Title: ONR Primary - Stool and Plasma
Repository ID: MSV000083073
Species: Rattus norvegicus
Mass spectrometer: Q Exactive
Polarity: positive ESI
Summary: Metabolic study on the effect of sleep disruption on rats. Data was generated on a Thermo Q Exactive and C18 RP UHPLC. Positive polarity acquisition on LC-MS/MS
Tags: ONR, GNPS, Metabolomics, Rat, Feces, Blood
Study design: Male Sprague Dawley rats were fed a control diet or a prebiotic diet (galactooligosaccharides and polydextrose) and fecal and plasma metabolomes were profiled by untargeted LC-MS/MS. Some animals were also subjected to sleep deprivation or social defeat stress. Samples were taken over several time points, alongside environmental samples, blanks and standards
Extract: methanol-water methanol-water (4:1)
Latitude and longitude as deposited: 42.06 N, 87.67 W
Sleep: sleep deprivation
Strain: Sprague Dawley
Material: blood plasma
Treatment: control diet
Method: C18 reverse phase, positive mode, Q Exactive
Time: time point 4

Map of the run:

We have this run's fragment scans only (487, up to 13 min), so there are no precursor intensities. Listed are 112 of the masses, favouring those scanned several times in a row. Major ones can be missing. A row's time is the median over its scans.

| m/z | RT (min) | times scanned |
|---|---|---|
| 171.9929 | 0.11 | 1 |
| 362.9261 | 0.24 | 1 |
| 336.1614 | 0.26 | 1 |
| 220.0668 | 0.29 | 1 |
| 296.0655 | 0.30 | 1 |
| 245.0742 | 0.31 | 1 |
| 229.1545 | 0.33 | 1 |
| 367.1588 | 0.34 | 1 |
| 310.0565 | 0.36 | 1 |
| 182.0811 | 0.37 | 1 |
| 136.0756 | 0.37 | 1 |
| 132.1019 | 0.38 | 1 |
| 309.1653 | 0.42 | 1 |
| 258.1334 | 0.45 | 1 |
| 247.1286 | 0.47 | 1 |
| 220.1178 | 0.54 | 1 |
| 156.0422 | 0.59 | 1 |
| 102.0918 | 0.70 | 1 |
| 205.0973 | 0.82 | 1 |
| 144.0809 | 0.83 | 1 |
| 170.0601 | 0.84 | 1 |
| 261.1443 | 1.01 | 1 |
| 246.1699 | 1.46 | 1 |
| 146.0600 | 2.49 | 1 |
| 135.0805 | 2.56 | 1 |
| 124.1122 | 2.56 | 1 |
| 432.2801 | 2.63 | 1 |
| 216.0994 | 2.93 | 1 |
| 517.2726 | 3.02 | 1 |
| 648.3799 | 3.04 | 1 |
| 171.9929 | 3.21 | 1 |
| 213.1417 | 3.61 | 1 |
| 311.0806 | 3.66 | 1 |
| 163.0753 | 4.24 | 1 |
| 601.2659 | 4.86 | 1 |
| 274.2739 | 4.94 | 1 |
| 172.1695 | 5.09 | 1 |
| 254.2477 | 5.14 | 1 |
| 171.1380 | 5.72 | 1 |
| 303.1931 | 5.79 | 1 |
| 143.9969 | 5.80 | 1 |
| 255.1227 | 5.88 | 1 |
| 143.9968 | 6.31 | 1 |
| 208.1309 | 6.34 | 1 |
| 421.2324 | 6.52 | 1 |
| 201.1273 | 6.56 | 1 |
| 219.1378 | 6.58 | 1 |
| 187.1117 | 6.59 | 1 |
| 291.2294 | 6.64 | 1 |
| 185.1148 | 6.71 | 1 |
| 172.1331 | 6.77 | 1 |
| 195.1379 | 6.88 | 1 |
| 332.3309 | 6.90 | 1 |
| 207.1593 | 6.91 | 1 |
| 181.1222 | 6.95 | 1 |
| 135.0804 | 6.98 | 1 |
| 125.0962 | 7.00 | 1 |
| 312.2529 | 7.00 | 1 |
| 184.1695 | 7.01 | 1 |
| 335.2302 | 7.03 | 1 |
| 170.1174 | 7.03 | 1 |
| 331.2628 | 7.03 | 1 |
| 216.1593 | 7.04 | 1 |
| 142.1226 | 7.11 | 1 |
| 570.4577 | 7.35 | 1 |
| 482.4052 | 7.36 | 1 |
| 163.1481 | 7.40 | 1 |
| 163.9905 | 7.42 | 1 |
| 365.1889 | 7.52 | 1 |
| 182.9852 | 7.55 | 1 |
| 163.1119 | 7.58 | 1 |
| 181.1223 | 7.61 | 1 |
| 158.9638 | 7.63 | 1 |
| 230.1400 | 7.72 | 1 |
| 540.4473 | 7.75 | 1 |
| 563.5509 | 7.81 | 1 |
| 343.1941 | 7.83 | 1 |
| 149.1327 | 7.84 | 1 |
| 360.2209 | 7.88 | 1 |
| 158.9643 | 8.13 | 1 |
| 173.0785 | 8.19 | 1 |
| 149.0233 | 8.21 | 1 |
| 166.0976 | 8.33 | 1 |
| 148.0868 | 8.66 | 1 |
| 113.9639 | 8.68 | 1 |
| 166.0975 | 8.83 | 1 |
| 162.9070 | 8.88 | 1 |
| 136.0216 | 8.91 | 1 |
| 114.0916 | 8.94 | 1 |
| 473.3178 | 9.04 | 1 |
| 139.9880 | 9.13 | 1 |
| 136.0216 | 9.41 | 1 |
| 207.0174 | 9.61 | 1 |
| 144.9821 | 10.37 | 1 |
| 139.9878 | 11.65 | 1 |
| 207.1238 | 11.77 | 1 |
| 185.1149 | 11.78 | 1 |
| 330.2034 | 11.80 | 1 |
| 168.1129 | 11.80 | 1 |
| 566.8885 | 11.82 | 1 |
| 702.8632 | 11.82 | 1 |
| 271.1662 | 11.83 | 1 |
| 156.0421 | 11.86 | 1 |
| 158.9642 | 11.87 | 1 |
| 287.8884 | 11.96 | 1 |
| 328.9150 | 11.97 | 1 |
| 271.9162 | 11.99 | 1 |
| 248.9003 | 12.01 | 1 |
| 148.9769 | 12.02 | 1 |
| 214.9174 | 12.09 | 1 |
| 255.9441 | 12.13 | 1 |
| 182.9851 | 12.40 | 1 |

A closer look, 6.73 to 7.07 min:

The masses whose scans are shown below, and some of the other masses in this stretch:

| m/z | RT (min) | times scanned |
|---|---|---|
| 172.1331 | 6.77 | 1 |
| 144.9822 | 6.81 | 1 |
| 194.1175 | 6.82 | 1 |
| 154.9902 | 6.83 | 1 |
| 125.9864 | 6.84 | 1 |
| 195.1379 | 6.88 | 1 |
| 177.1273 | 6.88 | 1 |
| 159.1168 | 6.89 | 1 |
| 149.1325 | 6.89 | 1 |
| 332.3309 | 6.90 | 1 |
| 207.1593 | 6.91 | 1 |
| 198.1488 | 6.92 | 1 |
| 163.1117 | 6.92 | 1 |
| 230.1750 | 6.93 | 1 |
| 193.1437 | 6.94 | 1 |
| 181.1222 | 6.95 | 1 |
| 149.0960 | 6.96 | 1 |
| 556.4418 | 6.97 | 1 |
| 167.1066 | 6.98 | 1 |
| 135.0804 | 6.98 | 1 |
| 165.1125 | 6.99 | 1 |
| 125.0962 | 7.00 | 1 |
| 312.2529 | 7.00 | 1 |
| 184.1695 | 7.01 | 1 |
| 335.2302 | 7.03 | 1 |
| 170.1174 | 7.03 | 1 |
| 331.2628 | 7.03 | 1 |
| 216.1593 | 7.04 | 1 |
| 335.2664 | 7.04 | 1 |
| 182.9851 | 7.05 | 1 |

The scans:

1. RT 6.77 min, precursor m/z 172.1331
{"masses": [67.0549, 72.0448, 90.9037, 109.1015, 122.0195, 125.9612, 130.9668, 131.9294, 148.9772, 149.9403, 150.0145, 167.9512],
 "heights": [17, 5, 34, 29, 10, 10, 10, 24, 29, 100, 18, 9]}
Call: Best ion formula, uncertain: C9H18NO2+. Some main peaks are unassigned, so the spectrum may be mixed.

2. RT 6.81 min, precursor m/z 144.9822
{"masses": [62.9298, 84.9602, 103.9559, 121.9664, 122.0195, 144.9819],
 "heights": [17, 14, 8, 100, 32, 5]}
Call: Likely inorganic or metal-containing ion.

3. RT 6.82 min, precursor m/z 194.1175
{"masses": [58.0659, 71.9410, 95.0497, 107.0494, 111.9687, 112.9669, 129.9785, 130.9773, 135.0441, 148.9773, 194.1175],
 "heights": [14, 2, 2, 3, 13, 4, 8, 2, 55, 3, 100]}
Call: [M]+ of C11H16NO2; best candidate, uncertain: (4-carboxyphenyl)methyl-trimethylazanium, C[N+](C)(C)Cc1ccc(C(=O)O)cc1.
Fragment ions: m/z 194.1175 C11H16NO2+ precursor | m/z 135.0441 C8H7O2+ (loss of C3H9N) | m/z 107.0494 C7H7O+ (loss of C4H9NO) | m/z 95.0497 C6H7O+ (loss of C5H9NO) | m/z 58.0659 C3H8N+
Candidates for C11H16NO2 [M]+, with the chance of each: (4-carboxyphenyl)methyl-trimethylazanium, C[N+](C)(C)Cc1ccc(C(=O)O)cc1 52% | none of these 48%

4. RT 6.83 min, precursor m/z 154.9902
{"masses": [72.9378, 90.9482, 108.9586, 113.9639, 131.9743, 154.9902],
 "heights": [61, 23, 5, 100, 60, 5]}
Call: Likely inorganic or metal-containing ion.

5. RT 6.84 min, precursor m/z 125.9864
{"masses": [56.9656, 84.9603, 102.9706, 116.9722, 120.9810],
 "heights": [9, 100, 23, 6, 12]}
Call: Likely inorganic or metal-containing ion.

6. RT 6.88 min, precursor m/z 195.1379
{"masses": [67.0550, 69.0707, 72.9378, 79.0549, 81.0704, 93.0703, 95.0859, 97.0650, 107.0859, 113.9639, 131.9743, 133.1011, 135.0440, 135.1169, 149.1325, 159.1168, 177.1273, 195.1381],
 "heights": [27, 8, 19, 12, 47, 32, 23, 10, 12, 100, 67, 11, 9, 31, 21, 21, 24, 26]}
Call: C12H19O2+; most likely C12H18O2 as [M+H]+. No structure assigned.
Fragment ions: m/z 195.1381 C12H19O2+ precursor | m/z 177.1273 C12H17O+ (loss of H2O) | m/z 159.1168 C12H15+ (loss of 2 H2O) | m/z 149.1325 C11H17+ (loss of CH2O2) | m/z 135.1169 C10H15+ (loss of C2H4O2) | m/z 133.1011 C10H13+ (loss of C2H6O2) | m/z 107.0859 C8H11+ (loss of C4H8O2) | m/z 97.0650 C6H9O+ (loss of C6H10O) | m/z 95.0859 C7H11+ | m/z 93.0703 C7H9+ | m/z 81.0704 C6H9+ | m/z 79.0549 C6H7+ | m/z 69.0707 C5H9+ | m/z 67.0550 C5H7+

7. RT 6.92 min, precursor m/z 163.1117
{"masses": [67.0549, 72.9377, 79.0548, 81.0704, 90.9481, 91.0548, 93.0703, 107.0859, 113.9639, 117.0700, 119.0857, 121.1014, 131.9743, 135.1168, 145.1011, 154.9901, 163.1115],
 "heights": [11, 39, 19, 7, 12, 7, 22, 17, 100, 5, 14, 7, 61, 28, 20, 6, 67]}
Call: Best ion formula, uncertain: C11H15O+. Some main peaks are unassigned, so the spectrum may be mixed.

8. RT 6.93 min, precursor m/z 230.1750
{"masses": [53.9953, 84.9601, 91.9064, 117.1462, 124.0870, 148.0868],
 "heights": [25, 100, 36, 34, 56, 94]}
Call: Best ion formula, uncertain: C12H24NO3+.

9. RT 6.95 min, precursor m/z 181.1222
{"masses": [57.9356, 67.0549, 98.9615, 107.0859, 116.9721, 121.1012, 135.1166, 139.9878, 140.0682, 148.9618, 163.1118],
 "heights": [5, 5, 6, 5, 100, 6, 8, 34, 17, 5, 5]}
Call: Ion formula C11H17O2+; adduct and structure open. Some main peaks are unassigned, so the spectrum may be mixed.

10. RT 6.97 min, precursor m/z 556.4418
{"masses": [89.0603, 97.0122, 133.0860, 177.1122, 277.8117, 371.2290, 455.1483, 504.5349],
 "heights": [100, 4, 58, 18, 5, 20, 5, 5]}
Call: [M+NH4]+ of C28H58O9; probably Octaethylene glycol monododecyl ether, CCCCCCCCCCCCOCCOCCOCCOCCOCCOCCOCCOCCO or a near isomer. Likely class: Organooxygen compounds.
Fragment ions: m/z 371.2290 C16H35O9+ | m/z 177.1122 C8H17O4+ | m/z 133.0860 C6H13O3+ | m/z 89.0603 C4H9O2+

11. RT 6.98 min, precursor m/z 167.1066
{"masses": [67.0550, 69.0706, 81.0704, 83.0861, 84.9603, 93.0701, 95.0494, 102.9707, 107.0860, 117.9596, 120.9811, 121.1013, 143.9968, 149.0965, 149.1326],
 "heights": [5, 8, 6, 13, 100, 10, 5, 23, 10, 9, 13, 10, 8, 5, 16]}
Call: Ion formula C10H15O2+; adduct and structure open. Some main peaks are unassigned, so the spectrum may be mixed.

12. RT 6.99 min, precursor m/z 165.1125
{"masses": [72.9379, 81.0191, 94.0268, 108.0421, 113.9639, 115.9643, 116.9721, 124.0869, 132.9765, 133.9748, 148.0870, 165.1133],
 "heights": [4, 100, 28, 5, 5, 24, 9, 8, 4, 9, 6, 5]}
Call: C8H13N4+; most likely C8H12N4 as [M+H]+. No structure assigned.
Fragment ions: m/z 165.1133 C8H13N4+ precursor | m/z 148.0870 C8H10N3+ (loss of NH3) | m/z 124.0869 C6H10N3+ (loss of C2H3N)

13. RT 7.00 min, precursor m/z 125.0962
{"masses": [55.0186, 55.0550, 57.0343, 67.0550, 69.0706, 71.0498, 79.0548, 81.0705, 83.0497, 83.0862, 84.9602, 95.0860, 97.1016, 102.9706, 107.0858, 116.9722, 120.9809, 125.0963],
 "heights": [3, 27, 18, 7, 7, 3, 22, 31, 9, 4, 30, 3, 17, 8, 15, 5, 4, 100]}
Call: C8H13O+; most likely C8H12O as [M+H]+. No structure assigned.
Fragment ions: m/z 125.0963 C8H13O+ precursor | m/z 107.0858 C8H11+ (loss of H2O) | m/z 97.1016 C7H13+ (loss of CO) | m/z 95.0860 C7H11+ (loss of CH2O) | m/z 83.0862 C6H11+ (loss of C2H2O) | m/z 83.0497 C5H7O+ (loss of C3H6) | m/z 81.0705 C6H9+ (loss of C2H4O) | m/z 79.0548 C6H7+ (loss of C2H6O) | m/z 71.0498 C4H7O+ (loss of C4H6) | m/z 69.0706 C5H9+ (loss of C3H4O) | m/z 67.0550 C5H7+ (loss of C3H6O) | m/z 57.0343 C3H5O+ (loss of C5H8) | m/z 55.0550 C4H7+ (loss of C4H6O) | m/z 55.0186 C3H3O+ (loss of C5H10)

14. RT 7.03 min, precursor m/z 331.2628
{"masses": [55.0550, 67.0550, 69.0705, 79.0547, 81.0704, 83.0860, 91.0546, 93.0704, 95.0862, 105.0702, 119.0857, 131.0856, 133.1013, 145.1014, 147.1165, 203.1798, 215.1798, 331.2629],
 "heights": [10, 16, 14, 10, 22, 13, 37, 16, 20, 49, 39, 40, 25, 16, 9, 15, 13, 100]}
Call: C22H35O2+; most likely C22H34O2 as [M+H]+. No structure assigned. Likely class: Fatty Acyls.
Fragment ions: m/z 331.2629 C22H35O2+ precursor | m/z 215.1798 C16H23+ | m/z 203.1798 C15H23+ | m/z 147.1165 C11H15+ | m/z 145.1014 C11H13+ | m/z 133.1013 C10H13+ | m/z 131.0856 C10H11+ | m/z 119.0857 C9H11+ | m/z 105.0702 C8H9+ | m/z 95.0862 C7H11+ | m/z 93.0704 C7H9+ | m/z 91.0546 C7H7+ | m/z 83.0860 C6H11+ | m/z 81.0704 C6H9+ | m/z 79.0547 C6H7+ | m/z 69.0705 C5H9+ | m/z 67.0550 C5H7+ | m/z 55.0550 C4H7+

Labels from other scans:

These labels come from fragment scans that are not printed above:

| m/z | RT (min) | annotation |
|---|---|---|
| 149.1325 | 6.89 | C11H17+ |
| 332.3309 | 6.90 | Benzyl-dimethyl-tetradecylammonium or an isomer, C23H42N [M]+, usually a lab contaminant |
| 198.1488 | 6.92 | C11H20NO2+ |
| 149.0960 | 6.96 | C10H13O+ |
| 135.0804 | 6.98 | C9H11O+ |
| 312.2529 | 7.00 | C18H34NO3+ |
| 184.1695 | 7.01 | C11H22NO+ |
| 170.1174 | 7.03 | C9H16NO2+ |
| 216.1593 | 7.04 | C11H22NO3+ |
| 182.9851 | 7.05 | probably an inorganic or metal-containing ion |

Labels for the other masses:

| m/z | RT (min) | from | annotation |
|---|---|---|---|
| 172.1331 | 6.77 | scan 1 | tentatively C9H18NO2+ (the spectrum may be mixed) |
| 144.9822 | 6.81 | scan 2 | probably an inorganic or metal-containing ion |
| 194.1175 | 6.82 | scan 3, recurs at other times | tentatively (4-carboxyphenyl)methyl-trimethylazanium, C11H16NO2 [M]+, usually a lab contaminant (perhaps background, or a peak's tail) |
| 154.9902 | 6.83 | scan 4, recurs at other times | probably an inorganic or metal-containing ion (perhaps background, or a peak's tail) |
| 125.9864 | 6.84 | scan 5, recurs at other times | probably an inorganic or metal-containing ion (perhaps background, or a peak's tail) |
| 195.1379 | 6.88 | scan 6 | probably C12H18O2 [M+H]+ |
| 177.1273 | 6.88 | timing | probably [M+H-H2O]+ of the molecule that gives 195.1379 (C12H18O2) |
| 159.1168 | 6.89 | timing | probably [M+H-2H2O]+ of the molecule that gives 195.1379 (C12H18O2) |
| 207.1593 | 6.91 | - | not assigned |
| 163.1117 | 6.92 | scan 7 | tentatively C11H15O+ (the spectrum may be mixed) |
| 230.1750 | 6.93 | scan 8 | tentatively C12H24NO3+ |
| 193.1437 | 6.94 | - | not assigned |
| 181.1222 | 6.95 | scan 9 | probably C11H17O2+ (the spectrum may be mixed) |
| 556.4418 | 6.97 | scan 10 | likely Octaethylene glycol monododecyl ether or an isomer, C28H58O9 [M+NH4]+, usually a lab contaminant |
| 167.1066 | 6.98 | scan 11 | probably C10H15O2+ (the spectrum may be mixed) |
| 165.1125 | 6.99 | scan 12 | probably C8H12N4 [M+H]+ |
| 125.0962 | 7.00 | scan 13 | probably C8H12O [M+H]+ |
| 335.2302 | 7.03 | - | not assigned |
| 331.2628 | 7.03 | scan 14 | probably C22H34O2 [M+H]+ |
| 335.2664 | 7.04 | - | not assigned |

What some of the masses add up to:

- At 6.88 min, 3 masses probably come from one molecule, C12H18O2: 195.1379 [M+H]+, 177.1273 [M+H-H2O]+ and 159.1168 [M+H-2H2O]+.